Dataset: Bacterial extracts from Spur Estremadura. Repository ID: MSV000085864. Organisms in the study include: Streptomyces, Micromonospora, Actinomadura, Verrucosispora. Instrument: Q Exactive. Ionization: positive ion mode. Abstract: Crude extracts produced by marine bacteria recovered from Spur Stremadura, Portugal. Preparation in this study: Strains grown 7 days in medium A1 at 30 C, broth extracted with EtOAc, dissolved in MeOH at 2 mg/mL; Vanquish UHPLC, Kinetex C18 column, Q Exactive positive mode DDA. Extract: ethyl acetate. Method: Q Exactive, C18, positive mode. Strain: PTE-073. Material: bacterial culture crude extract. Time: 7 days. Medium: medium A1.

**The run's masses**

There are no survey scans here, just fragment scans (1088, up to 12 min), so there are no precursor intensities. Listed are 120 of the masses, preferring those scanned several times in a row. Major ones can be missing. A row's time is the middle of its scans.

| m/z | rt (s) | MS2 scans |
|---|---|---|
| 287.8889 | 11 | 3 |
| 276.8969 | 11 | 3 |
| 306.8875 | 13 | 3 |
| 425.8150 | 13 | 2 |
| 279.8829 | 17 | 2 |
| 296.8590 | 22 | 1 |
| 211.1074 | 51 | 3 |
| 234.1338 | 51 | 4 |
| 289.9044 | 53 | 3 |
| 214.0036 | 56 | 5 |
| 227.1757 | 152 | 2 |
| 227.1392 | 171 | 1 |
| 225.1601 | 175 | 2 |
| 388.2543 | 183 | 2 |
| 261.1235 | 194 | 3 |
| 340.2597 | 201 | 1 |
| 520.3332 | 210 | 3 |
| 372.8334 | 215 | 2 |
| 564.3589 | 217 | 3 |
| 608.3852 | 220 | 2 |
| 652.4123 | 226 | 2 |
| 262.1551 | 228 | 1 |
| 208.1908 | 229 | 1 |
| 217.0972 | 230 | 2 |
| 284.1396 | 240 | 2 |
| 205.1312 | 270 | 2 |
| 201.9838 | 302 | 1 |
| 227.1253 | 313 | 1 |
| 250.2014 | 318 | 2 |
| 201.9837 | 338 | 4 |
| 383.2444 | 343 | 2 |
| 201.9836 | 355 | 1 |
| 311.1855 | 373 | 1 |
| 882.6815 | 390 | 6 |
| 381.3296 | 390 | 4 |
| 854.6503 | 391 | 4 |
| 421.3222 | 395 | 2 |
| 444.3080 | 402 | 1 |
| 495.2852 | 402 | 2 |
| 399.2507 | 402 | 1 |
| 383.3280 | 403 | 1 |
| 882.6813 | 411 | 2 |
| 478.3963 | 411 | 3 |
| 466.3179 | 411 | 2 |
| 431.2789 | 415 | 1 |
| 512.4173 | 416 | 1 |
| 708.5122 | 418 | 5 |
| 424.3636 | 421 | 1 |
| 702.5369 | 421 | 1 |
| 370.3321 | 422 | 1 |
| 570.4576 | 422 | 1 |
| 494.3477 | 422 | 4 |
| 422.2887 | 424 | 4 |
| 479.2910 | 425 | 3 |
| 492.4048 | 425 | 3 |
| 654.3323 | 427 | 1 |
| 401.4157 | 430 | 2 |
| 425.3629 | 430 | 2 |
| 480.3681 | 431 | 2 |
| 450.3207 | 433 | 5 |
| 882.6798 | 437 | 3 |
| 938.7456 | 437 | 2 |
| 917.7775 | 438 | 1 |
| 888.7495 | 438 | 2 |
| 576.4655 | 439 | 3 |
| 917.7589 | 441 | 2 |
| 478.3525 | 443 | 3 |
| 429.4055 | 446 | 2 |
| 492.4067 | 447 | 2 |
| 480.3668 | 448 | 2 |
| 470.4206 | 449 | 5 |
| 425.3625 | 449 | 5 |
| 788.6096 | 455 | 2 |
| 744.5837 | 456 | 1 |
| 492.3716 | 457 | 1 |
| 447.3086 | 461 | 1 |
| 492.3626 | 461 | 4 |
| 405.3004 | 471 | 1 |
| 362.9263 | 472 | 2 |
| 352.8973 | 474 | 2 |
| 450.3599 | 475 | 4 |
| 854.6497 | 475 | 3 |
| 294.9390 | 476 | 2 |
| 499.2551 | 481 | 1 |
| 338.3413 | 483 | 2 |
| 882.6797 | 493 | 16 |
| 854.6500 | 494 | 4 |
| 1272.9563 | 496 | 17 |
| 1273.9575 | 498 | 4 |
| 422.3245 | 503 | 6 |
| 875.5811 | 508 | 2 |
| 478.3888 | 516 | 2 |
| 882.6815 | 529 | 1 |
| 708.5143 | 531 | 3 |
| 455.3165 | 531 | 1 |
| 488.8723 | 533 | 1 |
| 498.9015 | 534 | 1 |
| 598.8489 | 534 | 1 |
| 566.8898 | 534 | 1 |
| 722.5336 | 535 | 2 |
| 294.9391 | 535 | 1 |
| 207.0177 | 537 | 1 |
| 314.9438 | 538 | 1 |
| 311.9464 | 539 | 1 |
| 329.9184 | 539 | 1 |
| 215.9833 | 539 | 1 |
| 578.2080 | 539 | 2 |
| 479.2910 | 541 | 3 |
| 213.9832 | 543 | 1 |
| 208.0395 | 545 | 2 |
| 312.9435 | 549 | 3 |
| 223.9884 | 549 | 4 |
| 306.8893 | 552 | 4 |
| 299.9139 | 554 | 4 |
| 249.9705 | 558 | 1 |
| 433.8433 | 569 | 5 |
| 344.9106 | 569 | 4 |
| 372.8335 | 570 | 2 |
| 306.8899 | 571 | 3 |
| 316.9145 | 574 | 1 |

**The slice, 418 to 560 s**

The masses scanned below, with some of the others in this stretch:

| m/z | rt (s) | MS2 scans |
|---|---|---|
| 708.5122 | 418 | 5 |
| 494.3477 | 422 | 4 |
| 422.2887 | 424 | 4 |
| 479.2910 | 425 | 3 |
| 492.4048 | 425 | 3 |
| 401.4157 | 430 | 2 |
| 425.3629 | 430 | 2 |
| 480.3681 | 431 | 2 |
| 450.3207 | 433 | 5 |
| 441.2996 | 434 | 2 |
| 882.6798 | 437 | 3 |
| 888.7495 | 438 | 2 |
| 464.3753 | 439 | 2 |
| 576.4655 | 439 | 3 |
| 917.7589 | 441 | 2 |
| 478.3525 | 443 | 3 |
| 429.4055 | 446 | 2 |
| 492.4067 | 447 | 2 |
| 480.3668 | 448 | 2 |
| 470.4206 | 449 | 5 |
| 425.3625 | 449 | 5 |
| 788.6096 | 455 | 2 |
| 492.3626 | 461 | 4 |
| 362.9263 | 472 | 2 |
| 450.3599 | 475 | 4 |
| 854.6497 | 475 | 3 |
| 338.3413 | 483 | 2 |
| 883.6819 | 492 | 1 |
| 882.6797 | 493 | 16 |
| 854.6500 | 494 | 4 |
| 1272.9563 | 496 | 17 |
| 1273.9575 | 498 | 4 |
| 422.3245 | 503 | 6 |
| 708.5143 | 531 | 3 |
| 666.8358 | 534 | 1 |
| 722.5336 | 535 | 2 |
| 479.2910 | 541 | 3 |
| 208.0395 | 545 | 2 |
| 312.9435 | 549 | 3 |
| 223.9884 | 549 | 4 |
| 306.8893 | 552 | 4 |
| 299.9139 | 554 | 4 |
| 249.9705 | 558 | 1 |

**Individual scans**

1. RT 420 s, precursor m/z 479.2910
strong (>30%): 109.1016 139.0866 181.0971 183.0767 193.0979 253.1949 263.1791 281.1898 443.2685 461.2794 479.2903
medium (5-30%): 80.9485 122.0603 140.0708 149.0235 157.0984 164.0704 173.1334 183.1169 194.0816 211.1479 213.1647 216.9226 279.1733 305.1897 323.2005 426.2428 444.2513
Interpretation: [M+H]+ of C29H38N2O4, probably Ikarugamycin, CCC1C(C)CC2C1C=CC1C3CC=CC(=O)NCCCc4[nH]c(O)c(c4O)C(=O)C=CC3CC12.
Possible structures for C29H38N2O4 [M+H]+ (probability):
- Ikarugamycin, CCC1C(C)CC2C1C=CC1C3CC=CC(=O)NCCCc4[nH]c(O)c(c4O)C(=O)C=CC3CC12, p=83%
- pactamide C, CCC1CC2CC3C=CC=CC(=O)NCCCC4NC(=O)C(=C4O)C(=O)C=CC=CCC3C2C1C, p=5%
- something else, p=12%
Peak formulas, by exact mass:
- 479.2903 precursor
- 461.2794 C29H37N2O3+ loss of H2O
- 443.2685 C29H35N2O2+ loss of 2 H2O
- 426.2428 C29H32NO2+ loss of 2 H2O + NH3
- 323.2005 C22H27O2+
- 305.1897 C22H25O+
- 281.1898 C20H25O+
- 279.1733 C20H23O+
- 263.1791 C20H23+
- 253.1949 C19H25+
- 213.1647 C16H21+
- 211.1479 C16H19+
- 194.0816 C10H12NO3+
- 193.0979 C10H13N2O2+
- 183.1169 C14H15+
- 183.0767 C8H11N2O3+
- 181.0971 C9H13N2O2+
- 173.1334 C13H17+
- 164.0704 C9H10NO2+
- 149.0235 C8H5O3+
- 140.0708 C7H10NO2+
- 139.0866 C7H11N2O+
- 122.0603 C7H8NO+
- 109.1016 C8H13+

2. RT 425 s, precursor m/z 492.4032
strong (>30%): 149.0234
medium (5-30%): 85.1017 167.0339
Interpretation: Tentatively Diundecyl phthalate, CCCCCCCCCCCOC(=O)c1ccccc1C(=O)OCCCCCCCCCCC or a related isomer (C30H50O4, [M+NH4]+).
Peak formulas, by exact mass:
- 167.0339 C8H7O4+
- 149.0234 C8H5O3+
- 85.1017 C6H13+

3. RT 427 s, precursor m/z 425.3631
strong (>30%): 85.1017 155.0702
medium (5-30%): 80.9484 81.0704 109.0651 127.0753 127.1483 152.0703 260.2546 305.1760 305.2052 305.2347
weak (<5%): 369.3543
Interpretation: [M+H]+ of C26H48O4, probably DINCH, CC(C)CCCCCCOC(=O)C1CCCCC1C(=O)OCCCCCCC(C)C.
Possible structures for C26H48O4 [M+H]+ (probability):
- DINCH, CC(C)CCCCCCOC(=O)C1CCCCC1C(=O)OCCCCCCC(C)C, p=80%
- dinonyl cyclohexane-1,2-dicarboxylate, CCCCCCCCCOC(=O)C1CCCCC1C(=O)OCCCCCCCCC, p=4%
- something else, p=16%
Peak formulas, by exact mass:
- 155.0702 C8H11O3+
- 127.1483 C9H19+
- 127.0753 C7H11O2+
- 109.0651 C7H9O+
- 85.1017 C6H13+
- 81.0704 C6H9+

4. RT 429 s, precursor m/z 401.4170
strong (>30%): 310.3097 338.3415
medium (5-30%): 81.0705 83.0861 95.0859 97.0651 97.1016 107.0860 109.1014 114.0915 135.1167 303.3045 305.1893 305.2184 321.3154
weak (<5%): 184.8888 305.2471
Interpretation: By mass alone: 135.1167 C10H15+, 114.0915 C6H12NO+, 109.1014 C8H13+, 107.0860 C8H11+, 97.1016 C7H13+, 97.0651 C6H9O+, 95.0859 C7H11+, 83.0861 C6H11+, 81.0705 C6H9+.

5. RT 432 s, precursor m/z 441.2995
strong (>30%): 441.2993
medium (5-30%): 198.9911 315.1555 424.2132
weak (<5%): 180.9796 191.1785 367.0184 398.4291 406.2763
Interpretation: Tentative composition C28H41O4+. A better scan would help confirm this.

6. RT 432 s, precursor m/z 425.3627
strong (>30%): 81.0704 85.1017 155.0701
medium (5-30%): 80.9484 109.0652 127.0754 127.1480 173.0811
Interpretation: [M+H]+ of C26H48O4, probably DINCH, CC(C)CCCCCCOC(=O)C1CCCCC1C(=O)OCCCCCCC(C)C.
Possible structures for C26H48O4 [M+H]+ (probability):
- DINCH, CC(C)CCCCCCOC(=O)C1CCCCC1C(=O)OCCCCCCC(C)C, p=82%
- dinonyl cyclohexane-1,2-dicarboxylate, CCCCCCCCCOC(=O)C1CCCCC1C(=O)OCCCCCCCCC, p=4%
- something else, p=14%
Peak formulas, by exact mass:
- 173.0811 C8H13O4+
- 155.0701 C8H11O3+
- 127.1480 C9H19+
- 127.0754 C7H11O2+
- 109.0652 C7H9O+
- 85.1017 C6H13+
- 81.0704 C6H9+

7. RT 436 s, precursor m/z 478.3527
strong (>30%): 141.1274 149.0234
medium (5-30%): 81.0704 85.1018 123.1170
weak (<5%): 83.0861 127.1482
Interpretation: Tentative composition C28H48NO5+.
Peak formulas, by exact mass:
- 149.0234 C8H5O3+
- 141.1274 C9H17O+
- 127.1482 C9H19+
- 123.1170 C9H15+
- 85.1018 C6H13+
- 83.0861 C6H11+
- 81.0704 C6H9+

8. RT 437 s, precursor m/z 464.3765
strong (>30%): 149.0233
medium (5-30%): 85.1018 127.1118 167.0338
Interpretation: By mass alone: 127.1118 C8H15O+, 85.1018 C6H13+. Tentative formulas, best first: C25H54NO4S+, score 0.29.

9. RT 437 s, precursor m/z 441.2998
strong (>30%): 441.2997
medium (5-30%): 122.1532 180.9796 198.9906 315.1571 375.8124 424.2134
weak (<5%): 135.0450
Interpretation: Tentative composition C28H41O4+. A better scan would help confirm this.

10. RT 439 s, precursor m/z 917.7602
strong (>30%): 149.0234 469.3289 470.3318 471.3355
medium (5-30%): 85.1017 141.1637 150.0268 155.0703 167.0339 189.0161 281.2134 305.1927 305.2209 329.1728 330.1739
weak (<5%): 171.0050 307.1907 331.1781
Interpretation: By mass alone: 155.0703 C8H11O3+, 141.1637 C10H21+, 85.1017 C6H13+.

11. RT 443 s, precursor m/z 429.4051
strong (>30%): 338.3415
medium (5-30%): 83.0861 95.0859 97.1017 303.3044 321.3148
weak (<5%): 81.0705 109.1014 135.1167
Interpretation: Tentative composition C25H53N2O3+.
Peak formulas, by exact mass:
- 338.3415 C22H44NO+ loss of C3H9NO2
- 321.3148 C22H41O+
- 303.3044 C22H39+
- 135.1167 C10H15+
- 109.1014 C8H13+
- 97.1017 C7H13+
- 95.0859 C7H11+
- 83.0861 C6H11+
- 81.0705 C6H9+

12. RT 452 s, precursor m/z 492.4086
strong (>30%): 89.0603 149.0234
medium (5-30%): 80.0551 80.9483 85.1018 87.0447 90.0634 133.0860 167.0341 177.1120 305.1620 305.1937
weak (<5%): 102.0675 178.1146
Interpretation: By mass alone: 133.0860 C6H13O3+, 89.0603 C4H9O2+, 87.0447 C4H7O2+, 85.1018 C6H13+. Commonly read as 133.0860 (polyethylene glycol unit), 89.0603 (polyethylene glycol unit), though other structures fit.

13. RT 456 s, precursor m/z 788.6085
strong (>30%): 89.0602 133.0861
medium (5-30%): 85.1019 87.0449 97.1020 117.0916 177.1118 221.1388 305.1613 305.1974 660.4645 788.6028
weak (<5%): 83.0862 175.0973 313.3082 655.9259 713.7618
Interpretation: Tentatively CCCCCCCCCCCCCCCCOCCOCCOCCOCCOCCOCCOCCOCCOCCOCCOCCOCCO or a related isomer (C40H82O13, [M+NH4]+).
Possible structures for C40H82O13 [M+NH4]+ (probability):
- CCCCCCCCCCCCCCCCOCCOCCOCCOCCOCCOCCOCCOCCOCCOCCOCCOCCO, p=38%
- CCCCCCCCC(CCCCCC)COCCOCCOCCOCCOCCOCCOCCOCCOCCOCCOCCOCCO, p=5%
- CCCCCCCCCCCCC(CC)COCCOCCOCCOCCOCCOCCOCCOCCOCCOCCOCCOCCO, p=4%
- something else, p=53%
Peak formulas, by exact mass:
- 788.6028 precursor
- 305.1974 C15H29O6+
- 305.1613 C14H25O7+
- 221.1388 C10H21O5+
- 177.1118 C8H17O4+
- 175.0973 C8H15O4+
- 133.0861 C6H13O3+
- 117.0916 C6H13O2+
- 97.1020 C7H13+
- 89.0602 C4H9O2+
- 87.0449 C4H7O2+
- 85.1019 C6H13+
- 83.0862 C6H11+

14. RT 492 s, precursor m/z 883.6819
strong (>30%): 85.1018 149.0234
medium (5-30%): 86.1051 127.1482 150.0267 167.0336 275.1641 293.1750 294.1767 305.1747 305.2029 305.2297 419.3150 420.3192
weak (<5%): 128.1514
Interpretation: By mass alone: 127.1482 C9H19+, 85.1018 C6H13+.

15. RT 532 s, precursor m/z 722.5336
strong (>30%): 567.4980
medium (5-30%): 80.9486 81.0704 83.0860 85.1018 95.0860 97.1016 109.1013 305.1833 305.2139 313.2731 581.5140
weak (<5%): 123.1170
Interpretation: Tentative composition C38H77NO9P+. Class: Glycerophospholipids.
Peak formulas, by exact mass:
- 581.5140 C36H69O5+
- 567.4980 C35H67O5+
- 313.2731 C19H37O3+
- 123.1170 C9H15+
- 109.1013 C8H13+
- 97.1016 C7H13+
- 95.0860 C7H11+
- 85.1018 C6H13+
- 83.0860 C6H11+
- 81.0704 C6H9+

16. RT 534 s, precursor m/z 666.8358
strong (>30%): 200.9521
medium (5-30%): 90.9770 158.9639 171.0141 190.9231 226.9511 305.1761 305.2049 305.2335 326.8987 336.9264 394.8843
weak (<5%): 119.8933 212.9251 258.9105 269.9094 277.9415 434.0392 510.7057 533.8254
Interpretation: Likely inorganic or metal-containing ion.

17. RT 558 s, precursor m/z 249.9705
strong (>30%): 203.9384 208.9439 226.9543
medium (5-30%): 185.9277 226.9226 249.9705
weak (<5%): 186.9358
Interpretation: Likely inorganic or metal-containing ion.

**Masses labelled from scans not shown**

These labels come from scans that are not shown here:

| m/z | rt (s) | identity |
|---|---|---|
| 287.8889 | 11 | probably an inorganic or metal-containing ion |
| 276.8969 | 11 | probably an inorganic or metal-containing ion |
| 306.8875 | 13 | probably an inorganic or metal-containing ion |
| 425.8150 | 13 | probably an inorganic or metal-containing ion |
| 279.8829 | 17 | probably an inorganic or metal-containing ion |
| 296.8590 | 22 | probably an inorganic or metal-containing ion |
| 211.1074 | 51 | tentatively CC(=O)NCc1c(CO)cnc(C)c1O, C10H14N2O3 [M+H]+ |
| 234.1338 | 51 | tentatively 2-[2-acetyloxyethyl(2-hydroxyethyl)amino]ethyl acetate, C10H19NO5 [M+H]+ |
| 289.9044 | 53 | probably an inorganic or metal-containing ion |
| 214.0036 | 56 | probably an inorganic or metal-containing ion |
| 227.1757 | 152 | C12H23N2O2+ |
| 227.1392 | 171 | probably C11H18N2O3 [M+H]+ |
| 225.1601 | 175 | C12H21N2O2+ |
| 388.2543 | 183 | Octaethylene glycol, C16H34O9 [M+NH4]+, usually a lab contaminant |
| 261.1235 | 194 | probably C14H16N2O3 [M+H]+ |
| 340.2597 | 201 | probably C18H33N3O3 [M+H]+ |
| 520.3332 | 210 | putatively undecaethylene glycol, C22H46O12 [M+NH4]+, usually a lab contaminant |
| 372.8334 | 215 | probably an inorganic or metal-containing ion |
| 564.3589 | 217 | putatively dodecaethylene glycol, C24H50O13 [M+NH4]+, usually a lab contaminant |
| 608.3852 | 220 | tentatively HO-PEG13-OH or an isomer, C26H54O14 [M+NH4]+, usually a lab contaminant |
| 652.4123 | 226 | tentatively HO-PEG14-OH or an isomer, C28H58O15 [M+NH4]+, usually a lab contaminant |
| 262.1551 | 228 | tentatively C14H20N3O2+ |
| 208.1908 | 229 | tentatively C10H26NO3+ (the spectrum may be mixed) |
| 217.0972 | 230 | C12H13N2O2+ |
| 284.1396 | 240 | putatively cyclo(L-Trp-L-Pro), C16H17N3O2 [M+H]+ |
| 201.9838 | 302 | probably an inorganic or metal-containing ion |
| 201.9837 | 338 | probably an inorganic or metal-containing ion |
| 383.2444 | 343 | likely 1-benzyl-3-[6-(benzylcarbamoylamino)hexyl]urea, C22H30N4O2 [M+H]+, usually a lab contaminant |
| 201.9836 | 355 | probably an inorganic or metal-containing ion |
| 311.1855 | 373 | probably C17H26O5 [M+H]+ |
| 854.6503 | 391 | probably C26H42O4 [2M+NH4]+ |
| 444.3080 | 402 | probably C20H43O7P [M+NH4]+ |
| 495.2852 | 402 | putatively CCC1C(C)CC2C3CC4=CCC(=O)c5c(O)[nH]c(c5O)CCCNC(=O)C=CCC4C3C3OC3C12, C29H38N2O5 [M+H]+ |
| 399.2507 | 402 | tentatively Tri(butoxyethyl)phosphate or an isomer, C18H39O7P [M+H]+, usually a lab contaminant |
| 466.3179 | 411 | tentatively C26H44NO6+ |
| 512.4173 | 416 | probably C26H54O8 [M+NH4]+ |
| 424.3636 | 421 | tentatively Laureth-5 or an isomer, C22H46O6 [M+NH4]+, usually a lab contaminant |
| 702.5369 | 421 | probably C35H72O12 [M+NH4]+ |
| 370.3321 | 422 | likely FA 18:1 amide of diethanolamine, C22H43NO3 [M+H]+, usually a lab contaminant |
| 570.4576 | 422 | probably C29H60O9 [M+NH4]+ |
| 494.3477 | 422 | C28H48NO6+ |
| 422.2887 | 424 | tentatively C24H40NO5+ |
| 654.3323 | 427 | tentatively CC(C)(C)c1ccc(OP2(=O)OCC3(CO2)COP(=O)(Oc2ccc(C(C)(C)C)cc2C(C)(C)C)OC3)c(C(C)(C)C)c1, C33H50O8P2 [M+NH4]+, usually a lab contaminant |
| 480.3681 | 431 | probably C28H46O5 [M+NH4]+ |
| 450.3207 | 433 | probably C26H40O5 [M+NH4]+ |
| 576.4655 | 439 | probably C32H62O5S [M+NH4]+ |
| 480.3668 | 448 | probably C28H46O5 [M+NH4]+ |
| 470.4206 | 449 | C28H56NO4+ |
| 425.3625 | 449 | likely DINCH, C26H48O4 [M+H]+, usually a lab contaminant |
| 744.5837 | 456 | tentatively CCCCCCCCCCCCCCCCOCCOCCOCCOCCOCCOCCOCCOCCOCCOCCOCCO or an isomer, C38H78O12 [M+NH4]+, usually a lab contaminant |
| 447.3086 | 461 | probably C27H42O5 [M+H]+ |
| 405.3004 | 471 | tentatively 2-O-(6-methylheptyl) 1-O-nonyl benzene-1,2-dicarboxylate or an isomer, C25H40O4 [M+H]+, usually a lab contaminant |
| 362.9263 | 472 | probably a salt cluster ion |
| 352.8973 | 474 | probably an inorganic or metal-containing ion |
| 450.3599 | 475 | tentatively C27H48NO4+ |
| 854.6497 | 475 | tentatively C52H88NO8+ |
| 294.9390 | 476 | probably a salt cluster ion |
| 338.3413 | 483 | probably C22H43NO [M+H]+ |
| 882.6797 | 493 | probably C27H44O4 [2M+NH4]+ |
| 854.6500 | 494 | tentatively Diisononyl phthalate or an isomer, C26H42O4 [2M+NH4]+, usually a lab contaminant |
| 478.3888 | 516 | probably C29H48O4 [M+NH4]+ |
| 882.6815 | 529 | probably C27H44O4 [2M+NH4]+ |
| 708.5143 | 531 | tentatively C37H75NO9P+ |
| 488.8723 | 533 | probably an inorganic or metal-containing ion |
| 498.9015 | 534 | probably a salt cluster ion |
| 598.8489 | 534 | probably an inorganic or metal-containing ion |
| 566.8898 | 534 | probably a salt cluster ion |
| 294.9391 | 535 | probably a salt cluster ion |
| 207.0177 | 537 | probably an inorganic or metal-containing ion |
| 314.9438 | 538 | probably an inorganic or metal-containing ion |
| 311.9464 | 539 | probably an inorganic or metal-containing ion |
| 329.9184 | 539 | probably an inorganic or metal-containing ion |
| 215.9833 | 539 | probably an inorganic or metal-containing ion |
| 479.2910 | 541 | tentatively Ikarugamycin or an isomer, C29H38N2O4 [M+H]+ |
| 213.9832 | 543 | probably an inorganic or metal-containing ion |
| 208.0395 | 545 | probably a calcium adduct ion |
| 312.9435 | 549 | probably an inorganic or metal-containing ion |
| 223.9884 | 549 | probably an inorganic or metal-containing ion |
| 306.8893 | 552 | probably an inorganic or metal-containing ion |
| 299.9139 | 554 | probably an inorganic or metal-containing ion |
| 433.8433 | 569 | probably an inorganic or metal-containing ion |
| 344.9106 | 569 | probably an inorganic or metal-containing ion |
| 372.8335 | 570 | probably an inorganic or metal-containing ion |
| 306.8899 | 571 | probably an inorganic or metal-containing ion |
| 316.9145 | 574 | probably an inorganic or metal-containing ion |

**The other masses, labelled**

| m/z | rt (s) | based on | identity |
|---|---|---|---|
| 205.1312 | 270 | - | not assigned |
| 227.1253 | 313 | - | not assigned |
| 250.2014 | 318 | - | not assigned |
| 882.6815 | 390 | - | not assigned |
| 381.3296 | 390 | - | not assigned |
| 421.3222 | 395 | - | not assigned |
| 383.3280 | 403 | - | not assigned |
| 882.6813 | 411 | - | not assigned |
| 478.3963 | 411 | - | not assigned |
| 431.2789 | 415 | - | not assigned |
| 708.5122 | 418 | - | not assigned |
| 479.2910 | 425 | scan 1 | likely Ikarugamycin, C29H38N2O4 [M+H]+ |
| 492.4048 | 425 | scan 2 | tentatively Diundecyl phthalate or an isomer, C30H50O4 [M+NH4]+, usually a lab contaminant |
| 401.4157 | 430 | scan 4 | not assigned |
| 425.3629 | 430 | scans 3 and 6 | likely DINCH, C26H48O4 [M+H]+, usually a lab contaminant |
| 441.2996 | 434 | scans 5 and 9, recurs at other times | tentatively C28H41O4+ (perhaps background, or a peak's tail) |
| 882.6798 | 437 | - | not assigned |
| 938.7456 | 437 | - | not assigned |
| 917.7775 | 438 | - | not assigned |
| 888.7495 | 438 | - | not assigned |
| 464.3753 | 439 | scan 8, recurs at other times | not assigned (perhaps background, or a peak's tail) |
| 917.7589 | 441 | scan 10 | not assigned |
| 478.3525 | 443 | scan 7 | tentatively C28H48NO5+ |
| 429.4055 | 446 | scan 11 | tentatively C25H53N2O3+ |
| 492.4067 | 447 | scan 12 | not assigned |
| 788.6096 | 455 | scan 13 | tentatively CCCCCCCCCCCCCCCCOCCOCCOCCOCCOCCOCCOCCOCCOCCOCCOCCOCCO or an isomer, C40H82O13 [M+NH4]+, usually a lab contaminant |
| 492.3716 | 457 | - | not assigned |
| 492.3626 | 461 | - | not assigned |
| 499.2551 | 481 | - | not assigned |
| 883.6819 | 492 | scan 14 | not assigned |
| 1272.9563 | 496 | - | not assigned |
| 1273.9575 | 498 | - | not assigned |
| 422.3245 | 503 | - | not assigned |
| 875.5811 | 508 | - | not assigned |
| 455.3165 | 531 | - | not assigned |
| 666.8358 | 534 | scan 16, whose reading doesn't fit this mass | not assigned |
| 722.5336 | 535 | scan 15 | tentatively C38H77NO9P+ |
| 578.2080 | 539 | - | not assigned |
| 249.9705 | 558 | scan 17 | probably an inorganic or metal-containing ion |